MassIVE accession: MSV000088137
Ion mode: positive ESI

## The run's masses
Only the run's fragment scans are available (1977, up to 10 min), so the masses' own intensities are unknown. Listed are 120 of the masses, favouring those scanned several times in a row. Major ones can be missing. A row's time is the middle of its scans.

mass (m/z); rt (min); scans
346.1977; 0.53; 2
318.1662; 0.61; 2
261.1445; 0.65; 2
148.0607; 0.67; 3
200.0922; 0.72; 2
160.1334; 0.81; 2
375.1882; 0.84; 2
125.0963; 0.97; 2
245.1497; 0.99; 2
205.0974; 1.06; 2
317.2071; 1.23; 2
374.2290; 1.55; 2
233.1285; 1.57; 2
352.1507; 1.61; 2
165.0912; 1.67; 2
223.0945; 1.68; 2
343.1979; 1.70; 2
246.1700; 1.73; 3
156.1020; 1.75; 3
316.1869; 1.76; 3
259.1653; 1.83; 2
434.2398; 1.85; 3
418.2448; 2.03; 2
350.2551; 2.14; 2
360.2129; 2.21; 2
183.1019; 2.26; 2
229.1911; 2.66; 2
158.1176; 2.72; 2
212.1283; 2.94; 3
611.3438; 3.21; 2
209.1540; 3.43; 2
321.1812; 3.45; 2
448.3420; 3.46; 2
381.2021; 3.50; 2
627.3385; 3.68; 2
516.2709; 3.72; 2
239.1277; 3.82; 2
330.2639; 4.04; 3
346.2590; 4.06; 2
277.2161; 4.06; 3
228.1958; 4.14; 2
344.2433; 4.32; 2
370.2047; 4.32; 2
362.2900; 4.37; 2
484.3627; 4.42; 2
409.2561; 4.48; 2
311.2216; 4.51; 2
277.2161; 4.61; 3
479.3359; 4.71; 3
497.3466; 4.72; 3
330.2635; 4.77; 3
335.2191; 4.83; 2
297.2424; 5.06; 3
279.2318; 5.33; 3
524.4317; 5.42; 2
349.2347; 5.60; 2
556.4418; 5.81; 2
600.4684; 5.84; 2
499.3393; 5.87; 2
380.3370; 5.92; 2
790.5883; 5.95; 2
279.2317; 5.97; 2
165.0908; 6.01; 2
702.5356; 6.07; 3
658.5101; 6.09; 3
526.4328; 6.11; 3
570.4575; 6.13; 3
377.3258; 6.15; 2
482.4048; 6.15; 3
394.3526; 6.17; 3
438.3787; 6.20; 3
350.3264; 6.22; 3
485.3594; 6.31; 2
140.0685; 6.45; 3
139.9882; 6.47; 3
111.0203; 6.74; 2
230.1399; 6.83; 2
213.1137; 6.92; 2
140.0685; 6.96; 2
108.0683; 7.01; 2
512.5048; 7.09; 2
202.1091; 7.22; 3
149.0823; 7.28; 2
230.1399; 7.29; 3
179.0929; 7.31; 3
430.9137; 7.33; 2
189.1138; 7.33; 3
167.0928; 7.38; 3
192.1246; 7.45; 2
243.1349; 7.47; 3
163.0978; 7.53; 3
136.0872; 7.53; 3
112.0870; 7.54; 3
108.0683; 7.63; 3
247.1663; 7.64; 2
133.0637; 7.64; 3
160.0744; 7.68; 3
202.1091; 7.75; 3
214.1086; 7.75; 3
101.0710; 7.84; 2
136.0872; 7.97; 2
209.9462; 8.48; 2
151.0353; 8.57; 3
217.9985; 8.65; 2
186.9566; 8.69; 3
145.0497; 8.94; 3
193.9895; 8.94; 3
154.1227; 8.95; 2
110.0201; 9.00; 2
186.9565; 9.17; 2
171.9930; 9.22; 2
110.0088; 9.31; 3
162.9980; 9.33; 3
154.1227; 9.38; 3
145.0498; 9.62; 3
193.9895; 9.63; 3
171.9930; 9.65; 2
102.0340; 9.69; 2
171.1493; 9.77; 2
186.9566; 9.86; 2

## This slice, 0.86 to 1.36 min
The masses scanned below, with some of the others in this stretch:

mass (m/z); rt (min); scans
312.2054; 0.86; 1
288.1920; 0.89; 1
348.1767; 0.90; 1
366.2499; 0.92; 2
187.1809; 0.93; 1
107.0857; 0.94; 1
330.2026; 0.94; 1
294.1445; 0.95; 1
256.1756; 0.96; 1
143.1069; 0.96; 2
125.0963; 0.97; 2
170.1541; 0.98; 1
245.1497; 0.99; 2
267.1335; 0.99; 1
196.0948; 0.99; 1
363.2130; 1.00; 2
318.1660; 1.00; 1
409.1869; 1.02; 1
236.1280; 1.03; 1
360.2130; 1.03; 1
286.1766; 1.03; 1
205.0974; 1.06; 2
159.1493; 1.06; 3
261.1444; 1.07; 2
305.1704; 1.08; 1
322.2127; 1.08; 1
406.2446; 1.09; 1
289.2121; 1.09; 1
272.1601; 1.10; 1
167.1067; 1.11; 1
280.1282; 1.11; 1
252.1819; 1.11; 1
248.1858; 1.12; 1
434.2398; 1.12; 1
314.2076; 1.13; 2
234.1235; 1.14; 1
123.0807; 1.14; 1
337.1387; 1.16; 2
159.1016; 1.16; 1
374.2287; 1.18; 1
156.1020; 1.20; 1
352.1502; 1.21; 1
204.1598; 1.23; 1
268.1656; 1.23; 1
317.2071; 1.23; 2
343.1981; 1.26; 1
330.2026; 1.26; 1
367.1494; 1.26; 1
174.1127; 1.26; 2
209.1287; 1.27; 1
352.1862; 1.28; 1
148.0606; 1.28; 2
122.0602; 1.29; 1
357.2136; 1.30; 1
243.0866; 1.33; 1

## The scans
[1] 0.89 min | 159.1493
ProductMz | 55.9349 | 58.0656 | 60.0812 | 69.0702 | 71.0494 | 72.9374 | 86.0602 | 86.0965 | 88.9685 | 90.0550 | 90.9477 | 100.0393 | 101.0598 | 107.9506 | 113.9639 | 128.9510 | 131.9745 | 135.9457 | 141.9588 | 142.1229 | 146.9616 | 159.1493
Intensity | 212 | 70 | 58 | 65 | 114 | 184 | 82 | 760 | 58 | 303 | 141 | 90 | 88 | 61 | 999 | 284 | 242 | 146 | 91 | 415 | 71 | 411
Likely C3:0 Cadaverine, CCC(=O)NCCCCCN (C8H18N2O, [M+H]+). Some main peaks are unassigned, so the spectrum may be mixed.

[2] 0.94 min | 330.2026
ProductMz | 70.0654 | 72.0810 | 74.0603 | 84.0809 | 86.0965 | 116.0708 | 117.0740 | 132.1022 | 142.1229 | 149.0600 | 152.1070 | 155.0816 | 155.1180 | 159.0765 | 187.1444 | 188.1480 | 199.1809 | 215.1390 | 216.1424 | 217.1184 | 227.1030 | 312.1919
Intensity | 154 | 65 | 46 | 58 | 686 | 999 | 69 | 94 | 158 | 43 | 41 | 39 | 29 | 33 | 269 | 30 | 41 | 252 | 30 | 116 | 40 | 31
Tentatively Ile-Thr-Pro, CCC(C)C(N)C(=O)NC(C(=O)N1CCCC1C(=O)O)C(C)O or a related isomer (C15H27N3O5, [M+H]+).
Peaks: 70.0654: C4H8N+; 72.0810: C4H10N+; 74.0603: C3H8NO+; 84.0809: C5H10N+; 86.0965: C5H12N+; 116.0708: C5H10NO2+; 132.1022: C6H14NO2+ (C9H14N2O3 lost); 142.1229: C8H16NO+ (C7H12N2O4 lost); 149.0600: C9H9O2+; 152.1070: C9H14NO+ (C6H14N2O4 lost); 187.1444: C9H19N2O2+ (C6H9NO3 lost); 199.1809: C11H23N2O+ (C4H5NO4 lost); 215.1390: C10H19N2O3+ (C5H9NO2 lost); 217.1184: C9H17N2O4+ (C6H11NO lost); 227.1030: C10H15N2O4+ (C5H13NO lost)
Chance of each structure for C15H27N3O5 [M+H]+: Ile-Thr-Pro, CCC(C)C(N)C(=O)NC(C(=O)N1CCCC1C(=O)O)C(C)O 0.09; Leu-Thr-Pro, CC(C)CC(N)C(=O)NC(C(=O)N1CCCC1C(=O)O)C(C)O 0.07; none of these 0.84

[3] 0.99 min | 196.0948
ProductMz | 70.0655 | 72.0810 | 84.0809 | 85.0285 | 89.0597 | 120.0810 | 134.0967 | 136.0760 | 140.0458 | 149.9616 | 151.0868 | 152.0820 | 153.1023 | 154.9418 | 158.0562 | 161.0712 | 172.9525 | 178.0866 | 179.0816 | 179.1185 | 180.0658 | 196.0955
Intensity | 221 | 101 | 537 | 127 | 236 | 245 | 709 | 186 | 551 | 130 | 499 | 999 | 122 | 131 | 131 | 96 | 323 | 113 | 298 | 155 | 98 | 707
Tentative composition C8H15NNaO3+. Another ion of the same compound would help confirm this.

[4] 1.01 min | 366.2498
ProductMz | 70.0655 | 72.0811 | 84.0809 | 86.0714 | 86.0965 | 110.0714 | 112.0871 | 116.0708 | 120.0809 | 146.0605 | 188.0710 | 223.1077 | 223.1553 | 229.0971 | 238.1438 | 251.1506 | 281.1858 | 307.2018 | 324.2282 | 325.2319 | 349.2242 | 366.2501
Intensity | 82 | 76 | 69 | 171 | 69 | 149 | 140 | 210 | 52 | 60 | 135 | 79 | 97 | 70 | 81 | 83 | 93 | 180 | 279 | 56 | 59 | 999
C18H32N5O3+; most likely C18H31N5O3 as [M+H]+. No structure assigned.
Peaks: 70.0655: C4H8N+; 72.0811: C4H10N+; 84.0809: C5H10N+; 86.0714: C3H8N3+; 86.0965: C5H12N+; 110.0714: C5H8N3+; 112.0871: C5H10N3+; 116.0708: C5H10NO2+; 120.0809: C8H10N+; 146.0605: C9H8NO+; 188.0710: C11H10NO2+; 223.1077: C11H15N2O3+ (C7H17N3 lost); 223.1553: C11H19N4O+ (C7H13NO2 lost); 238.1438: C13H20NO3+ (C5H12N4 lost); 251.1506: C12H19N4O2+ (C6H13NO lost); 281.1858: C15H25N2O3+ (C3H7N3 lost); 307.2018: C17H27N2O3+ (CH5N3 lost); 324.2282: C17H30N3O3+ (CH2N2 lost); 349.2242: C18H29N4O3+ (NH3 lost); 366.2501: C18H32N5O3+ (precursor)
Chance of each structure for C18H31N5O3 [M+H]+: N=C(N)N1CCN(CCCCN2C(=O)CC3(CCCC3)C(O)C2=O)CC1 (in silico) 0.19; none of these 0.81

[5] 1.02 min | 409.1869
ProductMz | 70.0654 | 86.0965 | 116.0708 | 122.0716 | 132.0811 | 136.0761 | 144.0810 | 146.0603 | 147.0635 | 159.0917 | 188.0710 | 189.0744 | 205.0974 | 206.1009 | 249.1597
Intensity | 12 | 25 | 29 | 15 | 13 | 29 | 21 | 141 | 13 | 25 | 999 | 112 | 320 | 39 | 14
The ion is C22H25N4O4+.
Peaks: 146.0603: C9H8NO+; 188.0710: C11H10NO2+; 205.0974: C11H13N2O2+

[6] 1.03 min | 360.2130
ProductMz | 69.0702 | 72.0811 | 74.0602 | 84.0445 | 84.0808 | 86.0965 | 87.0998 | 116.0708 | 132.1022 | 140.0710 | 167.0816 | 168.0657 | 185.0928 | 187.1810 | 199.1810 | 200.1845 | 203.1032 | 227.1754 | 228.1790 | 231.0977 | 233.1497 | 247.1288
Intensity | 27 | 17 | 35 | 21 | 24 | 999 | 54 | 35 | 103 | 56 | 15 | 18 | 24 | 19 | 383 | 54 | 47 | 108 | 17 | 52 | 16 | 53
C16H30N3O6+; most likely C16H29N3O6 as [M+H]+. No structure assigned.
Peaks: 86.0965: C5H12N+; 132.1022: C6H14NO2+; 140.0710: C7H10NO2+; 199.1810: C11H23N2O+ (C5H7NO5 lost); 203.1032: C8H15N2O4+ (C8H15NO2 lost); 227.1754: C12H23N2O2+ (C4H7NO4 lost); 231.0977: C9H15N2O5+ (C7H15NO lost); 247.1288: C10H19N2O5+ (C6H11NO lost)
Chance of each structure for C16H29N3O6 [M+H]+: Ile-Ile-Asp, CCC(C)C(N)C(=O)NC(C(=O)NC(CC(=O)O)C(=O)O)C(C)CC 0.11; Ile-Leu-Asp, CCC(C)C(N)C(=O)NC(CC(C)C)C(=O)NC(CC(=O)O)C(=O)O 0.09; Leu-Ile-Asp, CCC(C)C(NC(=O)C(N)CC(C)C)C(=O)NC(CC(=O)O)C(=O)O 0.08; Leu-Leu-Asp, CC(C)CC(N)C(=O)NC(CC(C)C)C(=O)NC(CC(=O)O)C(=O)O 0.06; none of these 0.66

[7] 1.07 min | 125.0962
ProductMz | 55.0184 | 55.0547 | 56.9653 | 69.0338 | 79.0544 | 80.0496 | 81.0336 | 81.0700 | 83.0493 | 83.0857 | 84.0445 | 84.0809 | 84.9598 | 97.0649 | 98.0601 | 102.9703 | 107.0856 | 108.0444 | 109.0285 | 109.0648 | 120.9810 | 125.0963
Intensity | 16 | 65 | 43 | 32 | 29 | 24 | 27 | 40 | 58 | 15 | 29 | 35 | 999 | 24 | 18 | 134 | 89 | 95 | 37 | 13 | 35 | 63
Tentative composition C8H13O+. May be an in-source fragment. Some main peaks are unassigned, so the spectrum may be mixed.

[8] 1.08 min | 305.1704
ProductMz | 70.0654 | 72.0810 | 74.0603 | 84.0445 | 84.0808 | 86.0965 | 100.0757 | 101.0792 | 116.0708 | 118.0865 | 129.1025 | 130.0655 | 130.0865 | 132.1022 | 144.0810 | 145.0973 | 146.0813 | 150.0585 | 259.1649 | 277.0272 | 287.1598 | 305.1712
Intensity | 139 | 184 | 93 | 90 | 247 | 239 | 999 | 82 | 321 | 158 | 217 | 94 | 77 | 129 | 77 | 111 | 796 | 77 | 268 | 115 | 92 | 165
C13H25N2O6+; most likely C13H24N2O6 as [M+H]+. No structure assigned.
Peaks: 70.0654: C4H8N+; 72.0810: C4H10N+; 74.0603: C3H8NO+; 84.0445: C4H6NO+; 84.0808: C5H10N+; 86.0965: C5H12N+; 100.0757: C5H10NO+; 116.0708: C5H10NO2+ (C8H15NO4 lost); 118.0865: C5H12NO2+ (C8H13NO4 lost); 129.1025: C6H13N2O+ (C7H12O5 lost); 130.0655: C9H8N+; 130.0865: C6H12NO2+ (C7H13NO4 lost); 132.1022: C6H14NO2+ (C7H11NO4 lost); 144.0810: C10H10N+; 145.0973: C6H13N2O2+ (C7H12O4 lost); 146.0813: C6H12NO3+ (C7H13NO3 lost); 259.1649: C12H23N2O4+ (CH2O2 lost); 287.1598: C13H23N2O5+ (H2O lost); 305.1712: C13H25N2O6+ (precursor)
Chance of each structure for C13H24N2O6 [M+H]+: CCC(C)C(NC(=O)C(NC(C)C(=O)O)C(C)O)C(=O)O (in silico) 0.05; CCC(C)C(NC(=O)C(C)NC(C(=O)O)C(C)O)C(=O)O (in silico) 0.05; none of these 0.90

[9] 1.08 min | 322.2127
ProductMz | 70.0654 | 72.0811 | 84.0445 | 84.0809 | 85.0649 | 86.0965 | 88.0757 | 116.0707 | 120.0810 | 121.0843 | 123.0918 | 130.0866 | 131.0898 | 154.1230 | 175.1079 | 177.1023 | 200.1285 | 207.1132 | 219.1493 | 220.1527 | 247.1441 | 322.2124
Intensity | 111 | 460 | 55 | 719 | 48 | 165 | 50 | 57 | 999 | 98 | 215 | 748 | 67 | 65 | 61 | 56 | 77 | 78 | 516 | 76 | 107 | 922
Candidate ion formulas, none certain: C17H28N3O3+, score 0.79. If right, neutral C17H27N3O3, [M+H]+. Assuming C17H28N3O3+: assigned ions: 247.1441 C14H19N2O2+, 219.1493 C13H19N2O+, 207.1132 C11H15N2O2+, 200.1285 C10H18NO3+, 177.1023 C10H13N2O+, 175.1079 C7H15N2O3+, 154.1230 C9H16NO+, 130.0866 C6H12NO2+, 123.0918 C7H11N2+, 120.0810 C8H10N+, 116.0707 C5H10NO2+, 88.0757 C4H10NO+, 86.0965 C5H12N+, 85.0649 C5H9O+, 84.0809 C5H10N+, 84.0445 C4H6NO+, 72.0811 C4H10N+, 70.0654 C4H8N+.

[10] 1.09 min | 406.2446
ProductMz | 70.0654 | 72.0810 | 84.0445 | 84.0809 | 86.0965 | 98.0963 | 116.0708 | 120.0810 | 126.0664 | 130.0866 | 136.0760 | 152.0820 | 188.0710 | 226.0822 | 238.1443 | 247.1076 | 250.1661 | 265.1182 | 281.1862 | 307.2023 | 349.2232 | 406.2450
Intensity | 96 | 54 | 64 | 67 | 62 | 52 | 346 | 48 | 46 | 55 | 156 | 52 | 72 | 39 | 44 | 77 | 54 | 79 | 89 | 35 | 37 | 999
Tentative composition C20H32N5O4+.
Peaks: 70.0654: C4H8N+; 72.0810: C4H10N+; 84.0445: C4H6NO+; 84.0809: C5H10N+; 86.0965: C5H12N+; 98.0963: C6H12N+; 116.0708: C5H10NO2+; 120.0810: C8H10N+; 126.0664: C5H8N3O+; 130.0866: C6H12NO2+; 136.0760: C8H10NO+; 152.0820: C7H10N3O+; 188.0710: C11H10NO2+; 226.0822: C9H12N3O4+ (C11H20N2 lost); 238.1443: C13H20NO3+ (C7H12N4O lost); 247.1076: C13H15N2O3+ (C7H17N3O lost); 250.1661: C12H20N5O+ (C8H12O3 lost); 265.1182: C13H17N2O4+ (C7H15N3 lost); 281.1862: C15H25N2O3+ (C5H7N3O lost); 307.2023: C17H27N2O3+ (C3H5N3O lost); 349.2232: C18H29N4O3+ (C2H3NO lost); 406.2450: C20H32N5O4+ (precursor)

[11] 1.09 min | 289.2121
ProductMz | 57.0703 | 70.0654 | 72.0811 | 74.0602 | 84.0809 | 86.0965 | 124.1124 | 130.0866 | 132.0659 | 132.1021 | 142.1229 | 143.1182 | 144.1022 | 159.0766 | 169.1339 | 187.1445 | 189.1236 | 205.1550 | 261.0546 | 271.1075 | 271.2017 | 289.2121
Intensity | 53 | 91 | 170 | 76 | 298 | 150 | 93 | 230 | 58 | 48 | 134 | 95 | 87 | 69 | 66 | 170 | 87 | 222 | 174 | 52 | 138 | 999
C14H29N2O4+; most likely C14H28N2O4 as [M+H]+. No structure assigned.
Peaks: 57.0703: C4H9+; 70.0654: C4H8N+; 72.0811: C4H10N+; 74.0602: C3H8NO+; 84.0809: C5H10N+; 86.0965: C5H12N+; 124.1124: C8H14N+ (C6H15NO4 lost); 130.0866: C6H12NO2+ (C8H17NO2 lost); 132.0659: C5H10NO3+ (C9H19NO lost); 132.1021: C6H14NO2+ (C8H15NO2 lost); 142.1229: C8H16NO+ (C6H13NO3 lost); 143.1182: C7H15N2O+ (C7H14O3 lost); 144.1022: C7H14NO2+ (C7H15NO2 lost); 159.0766: C6H11N2O3+ (C8H18O lost); 169.1339: C9H17N2O+ (C5H12O3 lost); 187.1445: C9H19N2O2+ (C5H10O2 lost); 189.1236: C8H17N2O3+ (C6H12O lost); 205.1550: C9H21N2O3+ (C5H8O lost); 271.2017: C14H27N2O3+ (H2O lost); 289.2121: C14H29N2O4+ (precursor)

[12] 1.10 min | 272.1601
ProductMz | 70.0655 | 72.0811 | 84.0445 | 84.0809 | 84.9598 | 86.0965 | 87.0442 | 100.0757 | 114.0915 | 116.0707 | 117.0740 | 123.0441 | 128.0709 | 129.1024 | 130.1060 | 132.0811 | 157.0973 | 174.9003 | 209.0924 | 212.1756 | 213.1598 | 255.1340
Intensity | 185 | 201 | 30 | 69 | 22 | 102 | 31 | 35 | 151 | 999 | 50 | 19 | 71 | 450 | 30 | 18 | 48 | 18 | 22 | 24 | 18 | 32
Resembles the [M+H]+ spectrum of Valylproline (CC(C)C(N)C(=O)N1CCCC1C(=O)O, m/z 215.1390); the precursor differs by +C2H3NO. (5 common, 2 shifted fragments) Likely C12H21N3O4, observed as [M+H]+. The formula is firmer than the structure.
Peaks: 70.0655: C4H8N+; 72.0811: C4H10N+; 84.0445: C4H6NO+ (C8H16N2O3 lost); 84.0809: C5H10N+ (C7H12N2O4 lost); 86.0965: C5H12N+ (C7H10N2O4 lost); 116.0707: C5H10NO2+ (C7H12N2O2 lost); 129.1024: C6H13N2O+ (C6H9NO3 lost); 209.0924: C10H13N2O3+

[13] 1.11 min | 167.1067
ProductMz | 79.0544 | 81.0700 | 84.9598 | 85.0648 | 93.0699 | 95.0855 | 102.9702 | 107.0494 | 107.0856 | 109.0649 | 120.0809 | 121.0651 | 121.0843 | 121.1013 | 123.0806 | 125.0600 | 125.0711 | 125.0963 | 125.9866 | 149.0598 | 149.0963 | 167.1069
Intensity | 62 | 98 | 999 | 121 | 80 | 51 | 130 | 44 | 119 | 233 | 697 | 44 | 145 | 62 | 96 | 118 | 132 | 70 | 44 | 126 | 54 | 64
Mass differences fit C3H6 to 125.0600, C2H4O2 to 107.0856. Small ions: 149.0963 C10H13O+, 125.0963 C8H13O+, 125.0711 C6H9N2O+, 125.0600 C7H9O2+, 123.0806 C8H11O+, 121.1013 C9H13+, 120.0809 C8H10N+, 109.0649 C7H9O+, 107.0856 C8H11+, 95.0855 C7H11+, 93.0699 C7H9+, 85.0648 C5H9O+, 81.0700 C6H9+, 79.0544 C6H7+. Commonly read as 120.0809 (phenylalanine immonium), though other structures fit.

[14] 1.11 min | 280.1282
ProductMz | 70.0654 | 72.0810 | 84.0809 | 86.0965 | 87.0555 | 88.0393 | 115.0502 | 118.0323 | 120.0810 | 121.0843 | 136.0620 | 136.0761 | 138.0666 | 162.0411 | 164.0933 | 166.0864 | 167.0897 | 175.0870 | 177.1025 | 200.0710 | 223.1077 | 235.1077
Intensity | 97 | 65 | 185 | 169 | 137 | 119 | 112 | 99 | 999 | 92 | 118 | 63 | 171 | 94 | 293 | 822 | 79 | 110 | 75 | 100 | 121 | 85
C13H18N3O4+; most likely C13H17N3O4 as [M+H]+. No structure assigned. Likely class: Carboxylic acids and derivatives.
Peaks: 70.0654: C4H8N+; 72.0810: C4H10N+; 84.0809: C5H10N+ (C8H8N2O4 lost); 86.0965: C5H12N+ (C8H6N2O4 lost); 87.0555: C3H7N2O+ (C10H11NO3 lost); 88.0393: C3H6NO2+ (C10H12N2O2 lost); 115.0502: C4H7N2O2+ (C9H11NO2 lost); 120.0810: C8H10N+ (C5H8N2O4 lost); 136.0761: C8H10NO+ (C5H8N2O3 lost); 138.0666: C6H8N3O+ (C7H10O3 lost); 166.0864: C9H12NO2+ (C4H6N2O2 lost); 175.0870: C10H11N2O+ (C3H7NO3 lost); 177.1025: C10H13N2O+ (C3H5NO3 lost); 200.0710: C12H10NO2+; 223.1077: C11H15N2O3+ (C2H3NO lost); 235.1077: C12H15N2O3+ (CH3NO lost)
Chance of each structure for C13H17N3O4 [M+H]+: Gly-Gly-Phe, NCC(=O)NCC(=O)NC(Cc1ccccc1)C(=O)O 0.24; none of these 0.76

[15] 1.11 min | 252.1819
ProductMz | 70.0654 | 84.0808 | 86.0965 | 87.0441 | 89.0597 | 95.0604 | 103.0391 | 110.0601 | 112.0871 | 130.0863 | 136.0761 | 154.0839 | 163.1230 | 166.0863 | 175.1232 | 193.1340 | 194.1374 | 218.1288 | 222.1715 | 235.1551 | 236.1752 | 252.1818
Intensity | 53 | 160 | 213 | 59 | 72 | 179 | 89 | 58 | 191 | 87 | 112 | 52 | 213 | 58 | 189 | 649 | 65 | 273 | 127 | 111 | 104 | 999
Tentative composition C12H22N5O+.
Peaks: 70.0654: C4H8N+ (C8H14N4O lost); 84.0808: C5H10N+ (C7H12N4O lost); 86.0965: C5H12N+ (C7H10N4O lost); 95.0604: C5H7N2+ (C7H15N3O lost); 110.0601: C6H8NO+ (C6H14N4 lost); 112.0871: C5H10N3+ (C7H12N2O lost); 136.0761: C8H10NO+ (C4H12N4 lost); 163.1230: C10H15N2+ (C2H7N3O lost); 175.1232: C11H15N2+ (CH7N3O lost); 193.1340: C11H17N2O+ (CH5N3 lost); 222.1715: C11H20N5+ (CH2O lost); 235.1551: C12H19N4O+ (NH3 lost); 252.1818: C12H22N5O+ (precursor)
Chance of each structure for C12H21N5O [M+H]+: Arglecin, CC(C)Cc1ncc(CCCNC(=N)N)[nH]c1=O 0.25; CC(C)C1C(=O)C(CCCNC(=N)N)=NC=C1N 0.13; none of these 0.62

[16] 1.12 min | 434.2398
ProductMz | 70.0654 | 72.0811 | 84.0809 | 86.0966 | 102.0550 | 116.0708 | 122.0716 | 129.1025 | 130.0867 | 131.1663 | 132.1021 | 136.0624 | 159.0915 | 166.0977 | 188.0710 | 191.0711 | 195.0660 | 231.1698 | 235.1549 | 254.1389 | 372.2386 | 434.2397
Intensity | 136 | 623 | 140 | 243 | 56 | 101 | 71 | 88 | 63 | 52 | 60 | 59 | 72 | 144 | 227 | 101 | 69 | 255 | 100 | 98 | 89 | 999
Tentative composition C21H32N5O5+.
Peaks: 70.0654: C4H8N+; 72.0811: C4H10N+; 84.0809: C5H10N+; 86.0966: C5H12N+; 102.0550: C4H8NO2+; 116.0708: C5H10NO2+; 122.0716: C6H8N3+; 129.1025: C6H13N2O+; 130.0867: C6H12NO2+; 132.1021: C6H14NO2+; 136.0624: C5H6N5+; 159.0915: C10H11N2+; 166.0977: C8H12N3O+; 188.0710: C11H10NO2+; 191.0711: C11H11O3+; 231.1698: C11H23N2O3+; 254.1389: C13H20NO4+ (C8H12N4O lost); 372.2386: C20H30N5O2+ (CH2O3 lost); 434.2397: C21H32N5O5+ (precursor)

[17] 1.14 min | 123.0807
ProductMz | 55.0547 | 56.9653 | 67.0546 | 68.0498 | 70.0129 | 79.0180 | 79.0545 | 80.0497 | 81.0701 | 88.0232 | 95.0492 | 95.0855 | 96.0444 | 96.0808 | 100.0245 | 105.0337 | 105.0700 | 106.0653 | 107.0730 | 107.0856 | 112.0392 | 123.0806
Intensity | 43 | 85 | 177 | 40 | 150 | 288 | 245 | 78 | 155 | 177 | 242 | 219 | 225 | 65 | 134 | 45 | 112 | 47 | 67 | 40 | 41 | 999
C8H11O+; most likely C8H10O as [M+H]+. No structure assigned.
Peaks: 55.0547: C4H7+ (C4H4O lost); 67.0546: C5H7+ (C3H4O lost); 79.0180: C5H3O+ (C3H8 lost); 79.0545: C6H7+ (C2H4O lost); 81.0701: C6H9+ (C2H2O lost); 95.0492: C6H7O+ (C2H4 lost); 95.0855: C7H11+ (CO lost); 105.0700: C8H9+ (H2O lost); 123.0806: C8H11O+ (precursor)
Chance of each structure for C8H10O [M+H]+: 1-Phenylethanol, CC(O)c1ccccc1 0.12; 2-Phenylethanol, OCCc1ccccc1 0.05; 2-Methylbenzyl alcohol, Cc1ccccc1CO 0.05; none of these 0.78

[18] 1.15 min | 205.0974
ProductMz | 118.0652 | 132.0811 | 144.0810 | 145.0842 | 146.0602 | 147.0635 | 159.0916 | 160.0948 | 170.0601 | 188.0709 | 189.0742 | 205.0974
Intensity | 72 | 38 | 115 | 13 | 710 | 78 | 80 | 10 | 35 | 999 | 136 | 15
[M+H]+, C11H12N2O2, NC(Cc1c[nH]c2ccccc12)C(=O)O, Tryptophan [level 2] Could also be O=C(O)CNCc1c[nH]c2ccccc12.
Peaks: 118.0652: C8H8N+ (C3H5NO2 lost); 132.0811: C9H10N+ (C2H3NO2 lost); 144.0810: C10H10N+ (CH3NO2 lost); 146.0602: C9H8NO+ (C2H5NO lost); 159.0916: C10H11N2+ (CH2O2 lost); 170.0601: C11H8NO+ (H2O + NH3 lost); 188.0709: C11H10NO2+ (NH3 lost); 205.0974: C11H13N2O2+ (precursor)

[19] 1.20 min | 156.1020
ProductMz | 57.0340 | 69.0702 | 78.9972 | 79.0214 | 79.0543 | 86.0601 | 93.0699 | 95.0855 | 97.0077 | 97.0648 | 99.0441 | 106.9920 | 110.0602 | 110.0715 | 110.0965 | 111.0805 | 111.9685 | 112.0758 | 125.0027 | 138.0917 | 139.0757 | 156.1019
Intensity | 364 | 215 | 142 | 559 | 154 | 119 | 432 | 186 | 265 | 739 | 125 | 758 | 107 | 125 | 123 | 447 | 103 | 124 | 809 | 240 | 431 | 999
C8H14NO2+; most likely C8H13NO2 as [M+H]+. No structure assigned.
Peaks: 57.0340: C3H5O+ (C5H9NO lost); 69.0702: C5H9+ (C3H5NO2 lost); 79.0543: C6H7+ (C2H7NO2 lost); 86.0601: C4H8NO+ (C4H6O lost); 93.0699: C7H9+ (CH5NO2 lost); 95.0855: C7H11+ (CH3NO2 lost); 97.0648: C6H9O+ (C2H5NO lost); 99.0441: C5H7O2+ (C3H7N lost); 110.0602: C6H8NO+ (C2H6O lost); 110.0965: C7H12N+ (CH2O2 lost); 111.0805: C7H11O+ (CH3NO lost); 112.0758: C6H10NO+ (C2H4O lost); 138.0917: C8H12NO+ (H2O lost); 139.0757: C8H11O2+ (NH3 lost); 156.1019: C8H14NO2+ (precursor)

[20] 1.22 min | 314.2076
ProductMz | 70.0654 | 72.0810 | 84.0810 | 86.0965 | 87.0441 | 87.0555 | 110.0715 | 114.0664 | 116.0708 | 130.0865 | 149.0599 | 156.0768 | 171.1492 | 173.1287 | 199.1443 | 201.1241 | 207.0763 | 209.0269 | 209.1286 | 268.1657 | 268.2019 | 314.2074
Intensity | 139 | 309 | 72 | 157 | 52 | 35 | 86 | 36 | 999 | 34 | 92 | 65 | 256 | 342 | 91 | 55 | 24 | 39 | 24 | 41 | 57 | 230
Tentatively Val-Val-Pro, CC(C)C(N)C(=O)NC(C(=O)N1CCCC1C(=O)O)C(C)C or a related isomer (C15H27N3O4, [M+H]+). Likely class: Carboxylic acids and derivatives.
Peaks: 70.0654: C4H8N+; 72.0810: C4H10N+; 84.0810: C5H10N+; 86.0965: C5H12N+; 87.0441: C4H7O2+; 110.0715: C5H8N3+; 116.0708: C5H10NO2+ (C10H18N2O2 lost); 149.0599: C9H9O2+; 156.0768: C6H10N3O2+ (C9H18O2 lost); 171.1492: C9H19N2O+ (C6H9NO3 lost); 173.1287: C8H17N2O2+ (C7H11NO2 lost); 199.1443: C10H19N2O2+ (C5H9NO2 lost); 201.1241: C9H17N2O3+ (C6H11NO lost); 268.1657: C13H22N3O3+ (C2H6O lost); 268.2019: C14H26N3O2+ (CH2O2 lost); 314.2074: C15H28N3O4+ (precursor)

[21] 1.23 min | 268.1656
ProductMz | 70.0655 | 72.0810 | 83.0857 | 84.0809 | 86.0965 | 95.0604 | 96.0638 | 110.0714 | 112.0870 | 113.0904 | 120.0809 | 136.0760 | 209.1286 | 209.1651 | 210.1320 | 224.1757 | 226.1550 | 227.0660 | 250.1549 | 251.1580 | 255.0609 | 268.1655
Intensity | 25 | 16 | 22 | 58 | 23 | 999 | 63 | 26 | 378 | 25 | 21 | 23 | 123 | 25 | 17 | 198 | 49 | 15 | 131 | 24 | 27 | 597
C13H22N3O3+; most likely C13H21N3O3 as [M+H]+. No structure assigned. Likely class: Fatty Acyls.
Peaks: 84.0809: C5H10N+ (C8H12N2O3 lost); 95.0604: C5H7N2+ (C8H15NO3 lost); 112.0870: C5H10N3+ (C8H12O3 lost); 209.1286: C11H17N2O2+ (C2H5NO lost); 224.1757: C12H22N3O+ (CO2 lost); 226.1550: C11H20N3O2+ (C2H2O lost); 250.1549: C13H20N3O2+ (H2O lost); 268.1655: C13H22N3O3+ (precursor)
Chance of each structure for C13H21N3O3 [M+H]+: O=C(O)CCCCCCC(=O)NCCc1cnc[nH]1 (in silico) 0.18; none of these 0.82

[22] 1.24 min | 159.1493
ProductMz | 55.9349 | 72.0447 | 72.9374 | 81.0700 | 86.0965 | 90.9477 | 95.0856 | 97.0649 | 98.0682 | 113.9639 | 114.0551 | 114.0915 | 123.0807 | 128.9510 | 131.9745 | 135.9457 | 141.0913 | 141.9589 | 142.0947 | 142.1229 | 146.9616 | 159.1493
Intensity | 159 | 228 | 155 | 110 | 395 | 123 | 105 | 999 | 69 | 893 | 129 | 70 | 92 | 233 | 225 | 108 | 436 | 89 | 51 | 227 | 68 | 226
The ion is C8H19N2O+. Some main peaks are unassigned, so the spectrum may be mixed.

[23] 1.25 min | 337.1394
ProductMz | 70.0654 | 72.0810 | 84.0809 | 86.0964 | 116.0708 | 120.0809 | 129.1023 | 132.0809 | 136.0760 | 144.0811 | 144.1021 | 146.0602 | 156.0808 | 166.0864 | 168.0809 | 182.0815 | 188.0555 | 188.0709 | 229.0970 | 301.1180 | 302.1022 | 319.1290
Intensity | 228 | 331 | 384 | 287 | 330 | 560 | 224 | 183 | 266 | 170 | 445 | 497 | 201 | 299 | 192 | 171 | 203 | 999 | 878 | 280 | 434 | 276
C16H21N2O6+; most likely C16H20N2O6 as [M+H]+. No structure assigned. A better scan would help confirm this.
Peaks: 70.0654: C4H8N+; 72.0810: C4H10N+; 84.0809: C5H10N+; 86.0964: C5H12N+; 116.0708: C5H10NO2+; 120.0809: C8H10N+; 129.1023: C6H13N2O+; 132.0809: C9H10N+; 136.0760: C8H10NO+; 144.0811: C10H10N+ (C6H11NO6 lost); 144.1021: C7H14NO2+ (C9H7NO4 lost); 146.0602: C9H8NO+ (C7H13NO5 lost); 156.0808: C11H10N+ (C5H11NO6 lost); 166.0864: C9H12NO2+ (C7H9NO4 lost); 168.0809: C12H10N+ (C4H11NO6 lost); 182.0815: C9H12NO3+ (C7H9NO3 lost); 188.0555: C7H10NO5+ (C9H11NO lost); 188.0709: C11H10NO2+ (C5H11NO4 lost); 229.0970: C13H13N2O2+ (C3H8O4 lost); 301.1180: C16H17N2O4+ (2 H2O lost); 302.1022: C16H16NO5+ (H2O + NH3 lost); 319.1290: C16H19N2O5+ (H2O lost)

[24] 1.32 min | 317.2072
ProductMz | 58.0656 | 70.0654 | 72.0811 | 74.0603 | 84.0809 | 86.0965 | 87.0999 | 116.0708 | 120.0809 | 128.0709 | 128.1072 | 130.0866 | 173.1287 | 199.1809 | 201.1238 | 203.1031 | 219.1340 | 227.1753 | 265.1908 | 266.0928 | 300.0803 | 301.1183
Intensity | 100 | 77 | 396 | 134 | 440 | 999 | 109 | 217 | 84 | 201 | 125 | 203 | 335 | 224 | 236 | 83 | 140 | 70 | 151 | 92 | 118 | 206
C15H29N2O5+; most likely C15H28N2O5 as [M+H]+. No structure assigned. A better scan would help confirm this.
Peaks: 58.0656: C3H8N+; 70.0654: C4H8N+; 72.0811: C4H10N+; 74.0603: C3H8NO+; 84.0809: C5H10N+; 86.0965: C5H12N+; 116.0708: C5H10NO2+; 120.0809: C8H10N+; 128.0709: C6H10NO2+ (C9H19NO3 lost); 128.1072: C7H14NO+ (C8H15NO4 lost); 130.0866: C6H12NO2+ (C9H17NO3 lost); 173.1287: C8H17N2O2+ (C7H12O3 lost); 199.1809: C11H23N2O+ (C4H6O4 lost); 201.1238: C9H17N2O3+ (C6H12O2 lost); 203.1031: C8H15N2O4+ (C7H14O lost); 219.1340: C9H19N2O4+ (C6H10O lost); 227.1753: C12H23N2O2+ (C3H6O3 lost)

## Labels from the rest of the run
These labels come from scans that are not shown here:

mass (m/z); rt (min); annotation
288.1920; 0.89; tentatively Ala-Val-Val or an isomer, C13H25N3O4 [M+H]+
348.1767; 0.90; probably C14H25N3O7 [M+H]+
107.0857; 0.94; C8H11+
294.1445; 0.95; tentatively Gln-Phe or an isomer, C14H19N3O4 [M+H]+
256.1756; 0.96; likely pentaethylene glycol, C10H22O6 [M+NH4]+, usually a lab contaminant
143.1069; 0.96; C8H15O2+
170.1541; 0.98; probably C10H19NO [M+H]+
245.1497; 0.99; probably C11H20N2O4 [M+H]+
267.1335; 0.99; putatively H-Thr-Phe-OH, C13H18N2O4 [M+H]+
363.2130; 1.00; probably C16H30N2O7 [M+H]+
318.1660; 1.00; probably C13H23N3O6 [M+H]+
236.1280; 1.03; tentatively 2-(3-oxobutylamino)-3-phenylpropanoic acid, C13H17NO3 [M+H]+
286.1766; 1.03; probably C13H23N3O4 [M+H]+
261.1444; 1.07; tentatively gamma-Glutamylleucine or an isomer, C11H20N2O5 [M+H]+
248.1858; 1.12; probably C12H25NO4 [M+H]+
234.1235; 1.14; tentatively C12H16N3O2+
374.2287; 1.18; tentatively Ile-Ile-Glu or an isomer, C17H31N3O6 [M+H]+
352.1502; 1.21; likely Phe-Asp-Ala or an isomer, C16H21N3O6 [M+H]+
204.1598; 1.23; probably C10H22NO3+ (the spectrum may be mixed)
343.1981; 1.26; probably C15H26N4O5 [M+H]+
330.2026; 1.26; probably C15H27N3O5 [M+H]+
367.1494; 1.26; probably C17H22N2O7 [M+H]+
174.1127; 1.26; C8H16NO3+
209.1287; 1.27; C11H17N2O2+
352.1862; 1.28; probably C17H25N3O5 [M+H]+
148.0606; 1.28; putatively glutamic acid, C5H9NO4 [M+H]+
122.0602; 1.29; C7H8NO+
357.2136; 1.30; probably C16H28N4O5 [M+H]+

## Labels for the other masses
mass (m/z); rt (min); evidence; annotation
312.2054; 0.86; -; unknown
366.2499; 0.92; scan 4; probably C18H31N5O3 [M+H]+
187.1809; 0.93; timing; probably [M+NH4]+ of the molecule that gives 170.1541 (C10H19NO)
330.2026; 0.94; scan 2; tentatively Ile-Thr-Pro or an isomer, C15H27N3O5 [M+H]+
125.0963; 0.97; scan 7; tentatively C8H13O+ (the spectrum may be mixed)
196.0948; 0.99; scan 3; tentatively C8H15NNaO3+
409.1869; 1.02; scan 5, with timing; probably [2M+H]+ of the molecule that gives 205.0974 (putatively Tryptophan or an isomer)
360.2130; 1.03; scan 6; probably C16H29N3O6 [M+H]+
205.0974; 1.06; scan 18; putatively Tryptophan or an isomer, C11H12N2O2 [M+H]+
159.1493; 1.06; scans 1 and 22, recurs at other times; likely C3:0 Cadaverine, C8H18N2O [M+H]+ (the spectrum may be mixed) (perhaps background, or a peak's tail)
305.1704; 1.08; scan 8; probably C13H24N2O6 [M+H]+
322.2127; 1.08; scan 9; unknown
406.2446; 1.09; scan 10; tentatively C20H32N5O4+
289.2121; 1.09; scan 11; probably C14H28N2O4 [M+H]+
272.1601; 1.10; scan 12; probably C12H21N3O4 [M+H]+
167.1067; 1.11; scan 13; unknown
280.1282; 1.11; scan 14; probably C13H17N3O4 [M+H]+
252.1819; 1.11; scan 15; tentatively C12H22N5O+
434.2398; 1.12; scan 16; tentatively C21H32N5O5+
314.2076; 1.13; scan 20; tentatively Val-Val-Pro or an isomer, C15H27N3O4 [M+H]+
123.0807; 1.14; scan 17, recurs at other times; probably C8H10O [M+H]+ (perhaps background, or a peak's tail)
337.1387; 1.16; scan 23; probably C16H20N2O6 [M+H]+
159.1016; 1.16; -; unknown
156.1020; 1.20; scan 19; probably C8H13NO2 [M+H]+
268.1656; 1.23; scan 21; probably C13H21N3O3 [M+H]+
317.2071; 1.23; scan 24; probably C15H28N2O5 [M+H]+
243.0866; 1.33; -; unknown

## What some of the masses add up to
- At 0.98 min, 2 masses probably come from one molecule, C10H19NO: 170.1541 [M+H]+ and 187.1809 [M+NH4]+.
- At 1.06 min, 2 masses probably come from one molecule, putatively Tryptophan or an isomer (C11H12N2O2): 205.0974 [M+H]+ and 409.1869 [2M+H]+.